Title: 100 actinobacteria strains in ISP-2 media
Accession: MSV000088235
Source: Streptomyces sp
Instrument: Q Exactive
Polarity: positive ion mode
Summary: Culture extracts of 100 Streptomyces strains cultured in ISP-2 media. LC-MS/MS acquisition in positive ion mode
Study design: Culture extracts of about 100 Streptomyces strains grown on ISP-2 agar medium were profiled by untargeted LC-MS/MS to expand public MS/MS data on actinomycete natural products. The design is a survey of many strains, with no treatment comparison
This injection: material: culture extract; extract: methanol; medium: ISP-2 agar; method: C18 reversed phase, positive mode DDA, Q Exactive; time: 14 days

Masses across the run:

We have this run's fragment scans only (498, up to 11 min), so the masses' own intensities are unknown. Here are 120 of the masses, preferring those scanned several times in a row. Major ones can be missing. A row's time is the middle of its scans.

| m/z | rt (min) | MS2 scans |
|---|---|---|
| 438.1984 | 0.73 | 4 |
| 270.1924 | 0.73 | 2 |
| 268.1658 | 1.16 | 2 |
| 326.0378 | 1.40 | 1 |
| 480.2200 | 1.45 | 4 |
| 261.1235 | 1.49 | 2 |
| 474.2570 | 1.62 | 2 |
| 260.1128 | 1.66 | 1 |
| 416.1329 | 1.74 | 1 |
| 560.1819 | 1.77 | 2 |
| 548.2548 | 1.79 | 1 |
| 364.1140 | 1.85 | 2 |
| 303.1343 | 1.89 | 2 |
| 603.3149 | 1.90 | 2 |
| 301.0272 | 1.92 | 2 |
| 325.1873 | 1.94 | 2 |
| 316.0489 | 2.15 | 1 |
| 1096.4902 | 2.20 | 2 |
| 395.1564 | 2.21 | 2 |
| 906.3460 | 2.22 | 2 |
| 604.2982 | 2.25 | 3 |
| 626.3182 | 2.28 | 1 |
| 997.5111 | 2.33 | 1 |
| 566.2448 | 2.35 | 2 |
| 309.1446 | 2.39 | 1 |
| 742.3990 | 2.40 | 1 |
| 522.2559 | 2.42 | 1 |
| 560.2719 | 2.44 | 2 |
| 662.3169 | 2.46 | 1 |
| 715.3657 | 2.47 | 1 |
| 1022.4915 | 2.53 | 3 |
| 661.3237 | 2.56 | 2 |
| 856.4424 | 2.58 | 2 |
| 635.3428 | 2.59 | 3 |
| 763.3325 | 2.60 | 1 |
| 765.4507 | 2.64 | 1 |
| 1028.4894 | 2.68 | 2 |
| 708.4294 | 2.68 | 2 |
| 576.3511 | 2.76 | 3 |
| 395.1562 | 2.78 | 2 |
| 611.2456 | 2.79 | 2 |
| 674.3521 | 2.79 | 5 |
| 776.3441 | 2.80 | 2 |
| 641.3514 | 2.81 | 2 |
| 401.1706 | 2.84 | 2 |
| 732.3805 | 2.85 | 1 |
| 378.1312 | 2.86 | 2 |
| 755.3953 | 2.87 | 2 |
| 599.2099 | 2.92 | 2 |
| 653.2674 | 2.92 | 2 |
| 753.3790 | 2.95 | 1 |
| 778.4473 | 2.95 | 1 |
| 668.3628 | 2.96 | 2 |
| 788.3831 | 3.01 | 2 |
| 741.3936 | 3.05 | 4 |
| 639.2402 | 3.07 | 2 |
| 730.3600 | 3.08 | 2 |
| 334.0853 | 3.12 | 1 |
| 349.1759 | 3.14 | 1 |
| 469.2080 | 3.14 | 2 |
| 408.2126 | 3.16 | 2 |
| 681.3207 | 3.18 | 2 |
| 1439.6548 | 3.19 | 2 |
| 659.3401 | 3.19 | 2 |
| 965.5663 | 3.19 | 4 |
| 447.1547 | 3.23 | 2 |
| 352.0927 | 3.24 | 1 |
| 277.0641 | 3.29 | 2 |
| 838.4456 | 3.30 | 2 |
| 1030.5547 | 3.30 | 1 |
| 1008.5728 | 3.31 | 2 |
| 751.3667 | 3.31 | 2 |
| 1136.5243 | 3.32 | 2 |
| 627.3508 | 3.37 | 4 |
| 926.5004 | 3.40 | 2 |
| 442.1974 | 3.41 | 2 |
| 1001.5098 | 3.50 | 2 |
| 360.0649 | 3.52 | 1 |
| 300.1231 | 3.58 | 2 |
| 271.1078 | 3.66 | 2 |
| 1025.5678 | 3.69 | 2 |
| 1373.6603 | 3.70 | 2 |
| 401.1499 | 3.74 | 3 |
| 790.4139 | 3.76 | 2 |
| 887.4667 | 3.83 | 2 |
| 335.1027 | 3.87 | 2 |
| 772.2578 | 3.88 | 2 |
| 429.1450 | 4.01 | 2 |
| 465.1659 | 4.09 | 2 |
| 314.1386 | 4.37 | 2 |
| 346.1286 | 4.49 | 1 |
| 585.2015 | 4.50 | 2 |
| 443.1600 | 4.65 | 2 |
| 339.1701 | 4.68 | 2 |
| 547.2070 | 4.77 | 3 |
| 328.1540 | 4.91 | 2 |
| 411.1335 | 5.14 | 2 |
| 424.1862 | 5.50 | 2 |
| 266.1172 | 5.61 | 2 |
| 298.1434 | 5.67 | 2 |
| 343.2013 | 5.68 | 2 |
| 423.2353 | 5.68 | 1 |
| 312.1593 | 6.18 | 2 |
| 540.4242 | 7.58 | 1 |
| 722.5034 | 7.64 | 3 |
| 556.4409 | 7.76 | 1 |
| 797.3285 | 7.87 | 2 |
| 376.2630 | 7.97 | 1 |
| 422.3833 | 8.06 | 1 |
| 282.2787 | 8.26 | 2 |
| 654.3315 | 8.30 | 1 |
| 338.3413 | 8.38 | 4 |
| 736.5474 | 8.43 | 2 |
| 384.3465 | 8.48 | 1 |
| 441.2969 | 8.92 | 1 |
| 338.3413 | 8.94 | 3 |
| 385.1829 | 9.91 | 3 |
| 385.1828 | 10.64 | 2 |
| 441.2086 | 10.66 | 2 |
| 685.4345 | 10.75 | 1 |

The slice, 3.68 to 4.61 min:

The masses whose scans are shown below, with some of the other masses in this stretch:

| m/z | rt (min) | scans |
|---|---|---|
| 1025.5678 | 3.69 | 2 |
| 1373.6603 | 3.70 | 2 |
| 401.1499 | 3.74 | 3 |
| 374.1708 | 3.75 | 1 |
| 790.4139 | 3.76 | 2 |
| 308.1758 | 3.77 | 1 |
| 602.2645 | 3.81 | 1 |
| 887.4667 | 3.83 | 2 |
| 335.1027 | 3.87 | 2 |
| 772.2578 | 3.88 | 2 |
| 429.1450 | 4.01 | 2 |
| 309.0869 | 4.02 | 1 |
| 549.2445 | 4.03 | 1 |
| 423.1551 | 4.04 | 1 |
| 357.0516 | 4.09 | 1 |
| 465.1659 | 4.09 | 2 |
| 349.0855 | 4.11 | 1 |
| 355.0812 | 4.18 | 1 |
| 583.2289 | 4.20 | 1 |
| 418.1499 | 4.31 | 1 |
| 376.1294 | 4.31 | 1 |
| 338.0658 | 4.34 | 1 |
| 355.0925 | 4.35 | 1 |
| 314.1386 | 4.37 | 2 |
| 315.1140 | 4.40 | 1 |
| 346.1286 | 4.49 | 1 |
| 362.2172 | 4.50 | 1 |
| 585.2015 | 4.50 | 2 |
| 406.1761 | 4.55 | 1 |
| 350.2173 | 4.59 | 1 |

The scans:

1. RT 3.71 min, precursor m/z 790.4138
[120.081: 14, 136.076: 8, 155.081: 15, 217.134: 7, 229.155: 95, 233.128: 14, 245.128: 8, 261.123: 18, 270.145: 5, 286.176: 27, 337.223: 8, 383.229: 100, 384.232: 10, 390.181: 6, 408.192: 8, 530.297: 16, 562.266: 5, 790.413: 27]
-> Likely CCC(C)C(NC(=O)C1CCCN1C(=O)CNC(=O)C1CCCN1C(=O)C(Cc1ccccc1)NC(=O)C1CCCN1C(=O)C(N)Cc1ccc(O)cc1)C(=O)O or a close isomer (C41H55N7O9, [M+H]+).
Annotated peaks: 120.081 C8H10N+; 136.076 C8H10NO+; 155.081 C7H11N2O2+; 217.134 C13H17N2O+; 229.155 C11H21N2O3+; 233.128 C13H17N2O2+; 245.128 C14H17N2O2+; 261.123 C14H17N2O3+; 390.181 C23H24N3O3+; 530.297 C27H40N5O6+; 562.266 C30H36N5O6+; 790.413 C41H56N7O9+ (precursor)

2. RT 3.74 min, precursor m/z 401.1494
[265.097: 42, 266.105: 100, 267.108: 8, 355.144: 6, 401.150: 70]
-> Candidate ion formulas, none certain: C16H25N4O6S+ 0.17.

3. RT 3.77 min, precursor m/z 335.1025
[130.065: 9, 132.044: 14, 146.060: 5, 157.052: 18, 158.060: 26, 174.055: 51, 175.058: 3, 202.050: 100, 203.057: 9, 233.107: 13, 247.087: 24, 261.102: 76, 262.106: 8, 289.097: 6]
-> Ion C19H15N2O4+, likely [M+H]+ of C19H14N2O4; structure open.
Annotated peaks: 130.065 C9H8N+; 132.044 C8H6NO+; 146.060 C9H8NO+; 157.052 C10H7NO+•; 158.060 C10H8NO+; 174.055 C10H8NO2+; 202.050 C11H8NO3+; 233.107 C16H13N2+; 247.087 C16H11N2O+ loss of C3H4O3; 261.102 C17H13N2O+ loss of C2H2O3; 289.097 C18H13N2O2+ loss of CH2O2
Possible structures for C19H14N2O4 [M+H]+ (probability): 3-[2-(1H-indol-3-yloxy)-2-oxoethyl]indole-3-carboxylic acid, O=C(CC1(C(=O)O)C=Nc2ccccc21)Oc1c[nH]c2ccccc12 0.10; bis(1H-indol-3-yl) propanedioate, O=C(CC(=O)Oc1c[nH]c2ccccc12)Oc1c[nH]c2ccccc12 0.07; none of these 0.83

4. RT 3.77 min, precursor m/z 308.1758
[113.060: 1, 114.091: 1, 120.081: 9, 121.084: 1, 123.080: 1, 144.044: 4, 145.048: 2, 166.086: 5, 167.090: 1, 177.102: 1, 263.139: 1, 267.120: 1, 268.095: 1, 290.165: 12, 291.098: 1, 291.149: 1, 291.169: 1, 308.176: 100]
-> Best ion formula, uncertain: C19H22N3O+.
Annotated peaks: 114.091 C6H12NO+; 120.081 C8H10N+; 123.080 C8H11O+; 144.044 C9H6NO+; 177.102 C10H13N2O+; 290.165 C19H20N3+ loss of H2O; 291.149 C19H19N2O+ loss of NH3; 308.176 C19H22N3O+ (precursor)

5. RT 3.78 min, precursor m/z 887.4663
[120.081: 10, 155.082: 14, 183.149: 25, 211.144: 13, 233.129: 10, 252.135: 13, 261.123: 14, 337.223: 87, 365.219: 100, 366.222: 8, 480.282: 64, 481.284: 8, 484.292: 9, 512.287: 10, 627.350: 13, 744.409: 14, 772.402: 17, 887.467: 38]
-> Ion C46H63N8O10+, likely [M+H]+ of C46H62N8O10; structure open. Class: Carboxylic acids and derivatives.
Annotated peaks: 120.081 C8H10N+; 155.082 C7H11N2O2+; 183.149 C10H19N2O+; 211.144 C11H19N2O2+; 233.129 C13H17N2O2+; 252.135 C12H18N3O3+; 261.123 C14H17N2O3+; 887.467 C46H63N8O10+ (precursor)

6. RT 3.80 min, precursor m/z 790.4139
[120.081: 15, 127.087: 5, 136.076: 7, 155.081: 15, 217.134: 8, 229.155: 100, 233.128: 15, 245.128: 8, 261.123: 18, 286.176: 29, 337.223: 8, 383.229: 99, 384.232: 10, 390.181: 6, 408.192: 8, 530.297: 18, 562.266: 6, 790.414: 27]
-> Likely CCC(C)C(NC(=O)C1CCCN1C(=O)CNC(=O)C1CCCN1C(=O)C(Cc1ccccc1)NC(=O)C1CCCN1C(=O)C(N)Cc1ccc(O)cc1)C(=O)O or a close isomer (C41H55N7O9, [M+H]+).
Annotated peaks: 120.081 C8H10N+; 127.087 C6H11N2O+; 136.076 C8H10NO+; 155.081 C7H11N2O2+; 217.134 C13H17N2O+; 229.155 C11H21N2O3+; 233.128 C13H17N2O2+; 245.128 C14H17N2O2+; 261.123 C14H17N2O3+; 390.181 C23H24N3O3+; 530.297 C27H40N5O6+; 562.266 C30H36N5O6+; 790.414 C41H56N7O9+ (precursor)

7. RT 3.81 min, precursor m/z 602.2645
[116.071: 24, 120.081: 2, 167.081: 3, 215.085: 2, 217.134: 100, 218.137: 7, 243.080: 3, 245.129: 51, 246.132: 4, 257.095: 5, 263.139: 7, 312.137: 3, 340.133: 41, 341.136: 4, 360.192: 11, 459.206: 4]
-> Ion C29H40N5O7S+, likely [M+H]+ of C29H39N5O7S; structure open.
Annotated peaks: 116.071 C5H10NO2+; 217.134 C13H17N2O+; 245.129 C14H17N2O2+; 263.139 C14H19N2O3+; 340.133 C15H22N3O4S+; 459.206 C23H31N4O4S+
Possible structures for C29H39N5O7S [M+H]+ (probability): CSCCC(NC(=O)C1CCC(=O)N1)C(=O)N1CCCC1C(=O)NC(Cc1ccccc1)C(=O)N1CCCC1C(=O)O (in silico) 0.22; none of these 0.78

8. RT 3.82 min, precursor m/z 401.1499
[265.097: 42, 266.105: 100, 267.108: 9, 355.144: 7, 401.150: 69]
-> Candidate ion formulas, none certain: C16H25N4O6S+ 0.08.

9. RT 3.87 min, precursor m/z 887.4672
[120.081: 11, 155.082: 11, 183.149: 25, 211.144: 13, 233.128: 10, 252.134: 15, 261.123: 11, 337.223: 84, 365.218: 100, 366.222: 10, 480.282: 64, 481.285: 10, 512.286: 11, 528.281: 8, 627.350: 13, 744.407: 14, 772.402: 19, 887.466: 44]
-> Ion C46H63N8O10+, likely [M+H]+ of C46H62N8O10; structure open. Class: Carboxylic acids and derivatives.
Annotated peaks: 120.081 C8H10N+; 155.082 C7H11N2O2+; 183.149 C10H19N2O+; 211.144 C11H19N2O2+; 233.128 C13H17N2O2+; 252.134 C12H18N3O3+; 261.123 C14H17N2O3+; 887.466 C46H63N8O10+ (precursor)

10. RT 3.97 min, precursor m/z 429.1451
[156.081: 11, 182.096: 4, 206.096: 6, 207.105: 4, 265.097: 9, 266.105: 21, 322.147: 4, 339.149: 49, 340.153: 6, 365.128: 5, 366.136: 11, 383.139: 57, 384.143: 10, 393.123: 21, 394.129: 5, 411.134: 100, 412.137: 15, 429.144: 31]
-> Ion C25H21N2O5+, likely [M+H]+ of C25H20N2O5; structure open.
Annotated peaks: 156.081 C11H10N+; 182.096 C13H12N+; 206.096 C15H12N+; 265.097 C16H13N2O2+; 266.105 C16H14N2O2+•; 339.149 C23H19N2O+ loss of C2H2O4; 365.128 C24H17N2O2+ loss of CH2O2 + H2O; 366.136 C24H18N2O2+•; 383.139 C24H19N2O3+ loss of CH2O2; 393.123 C25H17N2O3+ loss of 2 H2O; 411.134 C25H19N2O4+ loss of H2O; 429.144 C25H21N2O5+ (precursor)

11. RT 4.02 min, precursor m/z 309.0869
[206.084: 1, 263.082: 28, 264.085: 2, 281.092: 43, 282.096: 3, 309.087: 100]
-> Likely Flazin, O=C(O)c1cc2c([nH]c3ccccc32)c(-c2ccc(CO)o2)n1 (C17H12N2O4, [M+H]+).
Annotated peaks: 263.082 C16H11N2O2+ loss of CH2O2; 281.092 C16H13N2O3+ loss of CO; 309.087 C17H13N2O4+ (precursor)
Possible structures for C17H12N2O4 [M+H]+ (probability): Flazin, O=C(O)c1cc2c([nH]c3ccccc32)c(-c2ccc(CO)o2)n1 0.76; none of these 0.24

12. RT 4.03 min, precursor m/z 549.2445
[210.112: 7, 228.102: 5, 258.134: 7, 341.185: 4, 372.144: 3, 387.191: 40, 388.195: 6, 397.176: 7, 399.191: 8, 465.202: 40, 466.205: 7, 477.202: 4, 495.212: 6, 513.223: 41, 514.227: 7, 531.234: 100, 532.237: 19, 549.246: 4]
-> Precursor loses H2O to 531.234, 2 H2O to 513.223, C6H10O5 to 387.191. Candidate ion formulas, none certain: C27H37N2O10+ 0.61. Top candidate: [M+H]+ of C27H36N2O10. Assuming C27H37N2O10+: peaks explained: 531.234 C27H35N2O9+, 513.223 C27H33N2O8+, 495.212 C27H31N2O7+, 465.202 C26H29N2O6+, 399.191 C22H27N2O5+, 397.176 C22H25N2O5+, 387.191 C21H27N2O5+, 341.185 C20H25N2O3+, 258.134 C12H20NO5+, 228.102 C14H14NO2+, 210.112 C11H16NO3+.

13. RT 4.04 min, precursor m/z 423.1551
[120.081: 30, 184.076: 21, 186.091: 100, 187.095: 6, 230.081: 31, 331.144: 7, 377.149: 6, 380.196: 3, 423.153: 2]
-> Ion C23H23N2O6+, likely [M+H]+ of C23H22N2O6; structure open.
Annotated peaks: 120.081 C8H10N+; 184.076 C12H10NO+; 186.091 C12H12NO+; 230.081 C13H12NO3+; 331.144 C21H19N2O2+ loss of C2H4O4; 377.149 C22H21N2O4+ loss of CH2O2; 423.153 C23H23N2O6+ (precursor)

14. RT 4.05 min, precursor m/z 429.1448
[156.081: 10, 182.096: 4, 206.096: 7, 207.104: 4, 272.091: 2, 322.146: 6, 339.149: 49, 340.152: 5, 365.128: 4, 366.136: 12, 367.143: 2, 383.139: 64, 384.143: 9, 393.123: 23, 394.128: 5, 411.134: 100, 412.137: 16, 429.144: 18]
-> Ion C25H21N2O5+, likely [M+H]+ of C25H20N2O5; structure open.
Annotated peaks: 156.081 C11H10N+; 182.096 C13H12N+; 206.096 C15H12N+; 339.149 C23H19N2O+ loss of C2H2O4; 365.128 C24H17N2O2+ loss of CH2O2 + H2O; 366.136 C24H18N2O2+•; 383.139 C24H19N2O3+ loss of CH2O2; 393.123 C25H17N2O3+ loss of 2 H2O; 411.134 C25H19N2O4+ loss of H2O; 429.144 C25H21N2O5+ (precursor)

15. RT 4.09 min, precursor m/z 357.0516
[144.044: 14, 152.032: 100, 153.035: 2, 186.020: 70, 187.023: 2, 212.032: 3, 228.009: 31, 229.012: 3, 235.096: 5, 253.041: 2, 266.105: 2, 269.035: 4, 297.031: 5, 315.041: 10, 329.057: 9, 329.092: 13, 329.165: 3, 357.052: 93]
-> Precursor loses C5H7NO3 to 228.009. Candidate ion formulas, none certain: C15H14N2NaO5S+ 0.09.

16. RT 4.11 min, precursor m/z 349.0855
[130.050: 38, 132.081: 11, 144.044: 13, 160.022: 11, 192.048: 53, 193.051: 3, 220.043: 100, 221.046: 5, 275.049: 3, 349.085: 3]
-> Best ion formula, uncertain: C16H17N2O5S+.
Annotated peaks: 130.050 C5H8NO3+; 132.081 C9H10N+; 144.044 C9H6NO+; 160.022 C9H6NS+; 192.048 C10H10NOS+; 220.043 C11H10NO2S+; 349.085 C16H17N2O5S+ (precursor)

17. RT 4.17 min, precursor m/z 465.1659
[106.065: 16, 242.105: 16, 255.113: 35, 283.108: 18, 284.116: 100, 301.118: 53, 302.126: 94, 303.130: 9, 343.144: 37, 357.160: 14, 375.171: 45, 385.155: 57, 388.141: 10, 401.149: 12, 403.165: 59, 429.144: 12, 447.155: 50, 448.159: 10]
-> Ion C25H25N2O7+, likely [M+H]+ of C25H24N2O7; structure open.
Annotated peaks: 106.065 C7H8N+; 242.105 C14H14N2O2+•; 255.113 C15H15N2O2+; 283.108 C16H15N2O3+; 284.116 C16H16N2O3+•; 301.118 C16H17N2O4+; 302.126 C16H18N2O4+•; 343.144 C22H19N2O2+; 357.160 C23H21N2O2+; 375.171 C23H23N2O3+ loss of C2H2O4; 385.155 C24H21N2O3+ loss of CH4O4; 401.149 C24H21N2O4+ loss of CH2O2 + H2O; 403.165 C24H23N2O4+ loss of CH2O3; 429.144 C25H21N2O5+ loss of 2 H2O; 447.155 C25H23N2O6+ loss of H2O

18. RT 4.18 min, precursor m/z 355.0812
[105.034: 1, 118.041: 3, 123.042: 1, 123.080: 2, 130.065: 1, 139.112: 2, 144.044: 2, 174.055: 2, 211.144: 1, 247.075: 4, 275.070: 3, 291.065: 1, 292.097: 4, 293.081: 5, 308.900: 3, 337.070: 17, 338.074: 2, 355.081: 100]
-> Best ion formula, uncertain: C19H15O7+.
Annotated peaks: 105.034 C7H5O+; 118.041 C8H6O+•; 247.075 C17H11O2+; 275.070 C18H11O3+ loss of CH4O4; 291.065 C18H11O4+ loss of CH2O2 + H2O; 293.081 C18H13O4+ loss of CH2O3; 337.070 C19H13O6+ loss of H2O; 355.081 C19H15O7+ (precursor)

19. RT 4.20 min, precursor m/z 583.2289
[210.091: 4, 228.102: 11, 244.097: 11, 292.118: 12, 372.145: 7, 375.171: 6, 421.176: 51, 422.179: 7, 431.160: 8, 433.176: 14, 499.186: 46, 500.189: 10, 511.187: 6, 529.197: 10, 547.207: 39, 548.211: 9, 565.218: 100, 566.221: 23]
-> Best ion formula, uncertain: C30H35N2O10+.
Annotated peaks: 228.102 C14H14NO2+; 244.097 C14H14NO3+; 292.118 C15H18NO5+; 372.145 C20H22NO6+; 375.171 C23H23N2O3+; 421.176 C24H25N2O5+; 431.160 C25H23N2O5+; 433.176 C25H25N2O5+; 499.186 C29H27N2O6+; 511.187 C30H27N2O6+; 529.197 C30H29N2O7+ loss of 3 H2O; 547.207 C30H31N2O8+ loss of 2 H2O; 565.218 C30H33N2O9+ loss of H2O

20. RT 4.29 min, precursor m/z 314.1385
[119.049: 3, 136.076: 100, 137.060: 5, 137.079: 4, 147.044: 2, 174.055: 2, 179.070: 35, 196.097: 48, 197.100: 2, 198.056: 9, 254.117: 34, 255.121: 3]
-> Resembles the [M+H]+ spectrum of a known compound (O=C(Cc1ccccc1)NC(Cc1ccc(O)cc1)C(=O)O, m/z 300.1230); the precursor differs by +CH2. That gives C18H19NO4 ([M+H]+). The link is tentative.
Annotated peaks: 119.049 C8H7O+; 136.076 C8H10NO+; 137.060 C8H9O2+; 147.044 C9H7O2+; 179.070 C10H11O3+; 196.097 C10H14NO3+; 254.117 C16H16NO2+ loss of C2H4O2

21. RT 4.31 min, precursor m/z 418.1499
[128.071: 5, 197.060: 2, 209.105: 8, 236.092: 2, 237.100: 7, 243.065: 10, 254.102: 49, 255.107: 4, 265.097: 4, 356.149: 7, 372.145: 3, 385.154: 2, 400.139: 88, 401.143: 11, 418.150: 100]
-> Best ion formula, uncertain: C21H24NO8+.
Annotated peaks: 128.071 C6H10NO2+; 243.065 C14H11O4+; 254.102 C12H16NO5+; 356.149 C20H22NO5+ loss of CH2O3; 400.139 C21H22NO7+ loss of H2O; 418.150 C21H24NO8+ (precursor)

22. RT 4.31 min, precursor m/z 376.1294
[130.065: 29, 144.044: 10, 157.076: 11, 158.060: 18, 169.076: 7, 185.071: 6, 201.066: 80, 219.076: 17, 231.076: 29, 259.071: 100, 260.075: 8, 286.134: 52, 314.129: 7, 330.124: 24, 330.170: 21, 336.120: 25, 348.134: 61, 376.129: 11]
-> Ion C21H18N3O4+, likely [M+H]+ of C21H17N3O4; structure open.
Annotated peaks: 130.065 C9H8N+; 144.044 C9H6NO+; 157.076 C10H9N2+; 158.060 C10H8NO+; 169.076 C11H9N2+; 185.071 C11H9N2O+; 201.066 C11H9N2O2+; 219.076 C11H11N2O3+; 231.076 C12H11N2O3+; 259.071 C13H11N2O4+; 286.134 C19H16N3+ loss of C2H2O4; 314.129 C20H16N3O+ loss of CH2O3; 330.124 C20H16N3O2+ loss of CH2O2; 348.134 C20H18N3O3+ loss of CO; 376.129 C21H18N3O4+ (precursor)

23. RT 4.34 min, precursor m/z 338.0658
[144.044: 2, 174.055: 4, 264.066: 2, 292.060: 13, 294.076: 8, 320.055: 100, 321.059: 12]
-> Best ion formula, uncertain: C18H12NO6+.
Annotated peaks: 292.060 C17H10NO4+ loss of CH2O2; 294.076 C17H12NO4+ loss of CO2; 320.055 C18H10NO5+ loss of H2O

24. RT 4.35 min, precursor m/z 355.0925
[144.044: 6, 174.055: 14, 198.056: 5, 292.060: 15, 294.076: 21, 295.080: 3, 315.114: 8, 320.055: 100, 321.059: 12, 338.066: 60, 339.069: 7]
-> Best ion formula, uncertain: C18H15N2O6+.
Annotated peaks: 144.044 C9H6NO+; 174.055 C10H8NO2+; 198.056 C12H8NO2+; 292.060 C17H10NO4+ loss of CH5NO2; 294.076 C17H12NO4+ loss of CH3NO2; 320.055 C18H10NO5+ loss of H2O + NH3; 338.066 C18H12NO6+ loss of NH3

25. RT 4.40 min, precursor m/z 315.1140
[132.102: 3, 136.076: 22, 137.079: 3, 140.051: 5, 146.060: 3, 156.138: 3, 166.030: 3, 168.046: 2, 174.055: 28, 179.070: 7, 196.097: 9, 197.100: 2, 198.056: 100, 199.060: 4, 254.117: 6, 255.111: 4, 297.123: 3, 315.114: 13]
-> Ion C17H16FN2O3+, likely [M+H]+ of C17H15FN2O3; structure open.
Annotated peaks: 136.076 C8H10NO+; 140.051 C7H7FNO+; 174.055 C10H8NO2+; 179.070 C10H11O3+; 198.056 C9H9FNO3+; 254.117 C16H16NO2+ loss of CFNO; 315.114 C17H16FN2O3+ (precursor)

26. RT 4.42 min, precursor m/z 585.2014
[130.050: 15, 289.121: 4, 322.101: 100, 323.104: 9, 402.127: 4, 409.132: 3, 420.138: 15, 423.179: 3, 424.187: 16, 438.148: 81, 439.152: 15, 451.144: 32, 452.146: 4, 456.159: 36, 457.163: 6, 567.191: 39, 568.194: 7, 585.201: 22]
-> Best ion formula, uncertain: C28H33N4O8S+. This scan alone may not settle the call.
Annotated peaks: 130.050 C5H8NO3+; 322.101 C18H16N3OS+; 420.138 C23H22N3O3S+; 438.148 C23H24N3O4S+; 456.159 C23H26N3O5S+; 567.191 C28H31N4O7S+ loss of H2O; 585.201 C28H33N4O8S+ (precursor)

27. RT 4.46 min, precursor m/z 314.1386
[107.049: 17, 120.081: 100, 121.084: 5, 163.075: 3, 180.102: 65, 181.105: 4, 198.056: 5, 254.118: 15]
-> Tentatively COC(=O)C(Cc1ccccc1)NC(=O)Cc1ccc(O)cc1 (C18H19NO4, [M+H]+). Class: Carboxylic acids and derivatives.
Annotated peaks: 107.049 C7H7O+; 120.081 C8H10N+; 180.102 C10H14NO2+; 254.118 C16H16NO2+ loss of C2H4O2
Possible structures for C18H19NO4 [M+H]+ (probability): COC(=O)C(Cc1ccccc1)NC(=O)Cc1ccc(O)cc1 0.58; none of these 0.42

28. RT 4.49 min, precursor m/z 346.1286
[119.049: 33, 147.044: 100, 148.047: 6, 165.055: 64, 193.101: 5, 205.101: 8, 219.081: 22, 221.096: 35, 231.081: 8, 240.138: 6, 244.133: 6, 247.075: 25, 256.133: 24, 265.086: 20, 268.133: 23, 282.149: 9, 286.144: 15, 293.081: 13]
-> Composition C18H20NO6+; not identified further.
Annotated peaks: 119.049 C8H7O+; 147.044 C9H7O2+; 165.055 C9H9O3+; 193.101 C15H13+; 205.101 C16H13+; 219.081 C16H11O+; 221.096 C16H13O+; 231.081 C17H11O+; 240.138 C16H18NO+; 244.133 C15H18NO2+; 247.075 C17H11O2+; 256.133 C16H18NO2+ loss of C2H2O4; 265.086 C17H13O3+; 268.133 C17H18NO2+ loss of CH2O4; 293.081 C18H13O4+ loss of 2 H2O + NH3

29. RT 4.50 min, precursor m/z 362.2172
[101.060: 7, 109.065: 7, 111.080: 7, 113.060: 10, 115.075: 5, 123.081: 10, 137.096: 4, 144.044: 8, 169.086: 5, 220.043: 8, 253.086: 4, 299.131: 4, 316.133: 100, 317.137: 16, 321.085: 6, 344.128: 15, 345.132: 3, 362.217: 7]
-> Best ion formula, uncertain: C17H32NO7+. The call may need more than this one scan. Much of the strong signal is not assigned to this ion.

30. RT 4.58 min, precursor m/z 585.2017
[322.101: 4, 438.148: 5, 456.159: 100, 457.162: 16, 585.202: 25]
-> Ion C28H33N4O8S+, likely [M+H]+ of C28H32N4O8S; structure open.
Annotated peaks: 438.148 C23H24N3O4S+; 456.159 C23H26N3O5S+; 585.202 C28H33N4O8S+ (precursor)

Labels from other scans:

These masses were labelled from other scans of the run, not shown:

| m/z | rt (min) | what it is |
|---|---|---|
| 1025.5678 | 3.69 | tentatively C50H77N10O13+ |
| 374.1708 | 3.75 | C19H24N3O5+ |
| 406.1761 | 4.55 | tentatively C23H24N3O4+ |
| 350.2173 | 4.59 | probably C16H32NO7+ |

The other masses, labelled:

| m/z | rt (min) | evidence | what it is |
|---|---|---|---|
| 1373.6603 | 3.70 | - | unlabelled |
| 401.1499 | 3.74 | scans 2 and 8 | unlabelled |
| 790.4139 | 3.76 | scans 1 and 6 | likely CCC(C)C(NC(=O)C1CCCN1C(=O)CNC(=O)C1CCCN1C(=O)C(Cc1ccccc1)NC(=O)C1CCCN1C(=O)C(N)Cc1ccc(O)cc1)C(=O)O or an isomer, C41H55N7O9 [M+H]+ |
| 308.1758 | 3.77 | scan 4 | tentatively C19H22N3O+ |
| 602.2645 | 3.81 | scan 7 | probably C29H39N5O7S [M+H]+ |
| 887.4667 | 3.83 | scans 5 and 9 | probably C46H62N8O10 [M+H]+ |
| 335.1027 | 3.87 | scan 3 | probably C19H14N2O4 [M+H]+ |
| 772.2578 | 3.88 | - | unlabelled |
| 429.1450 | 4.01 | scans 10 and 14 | probably C25H20N2O5 [M+H]+ |
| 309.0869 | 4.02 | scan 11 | likely Flazin, C17H12N2O4 [M+H]+ |
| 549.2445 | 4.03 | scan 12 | unlabelled |
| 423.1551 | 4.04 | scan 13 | probably C23H22N2O6 [M+H]+ |
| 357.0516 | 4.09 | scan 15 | unlabelled |
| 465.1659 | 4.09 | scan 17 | probably C25H24N2O7 [M+H]+ |
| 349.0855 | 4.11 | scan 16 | tentatively C16H17N2O5S+ |
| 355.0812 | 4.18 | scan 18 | tentatively C19H15O7+ |
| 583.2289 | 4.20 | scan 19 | tentatively C30H35N2O10+ |
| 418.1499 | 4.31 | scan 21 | tentatively C21H24NO8+ |
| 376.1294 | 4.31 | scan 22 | probably C21H17N3O4 [M+H]+ |
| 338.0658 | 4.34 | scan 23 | tentatively C18H12NO6+ |
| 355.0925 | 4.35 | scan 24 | tentatively C18H15N2O6+ |
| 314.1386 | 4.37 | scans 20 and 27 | tentatively COC(=O)C(Cc1ccccc1)NC(=O)Cc1ccc(O)cc1, C18H19NO4 [M+H]+ |
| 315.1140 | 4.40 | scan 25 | probably C17H15FN2O3 [M+H]+ |
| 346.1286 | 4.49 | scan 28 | C18H20NO6+ |
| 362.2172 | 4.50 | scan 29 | tentatively C17H32NO7+ (the spectrum may be mixed) |
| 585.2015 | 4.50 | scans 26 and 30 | probably C28H32N4O8S [M+H]+ |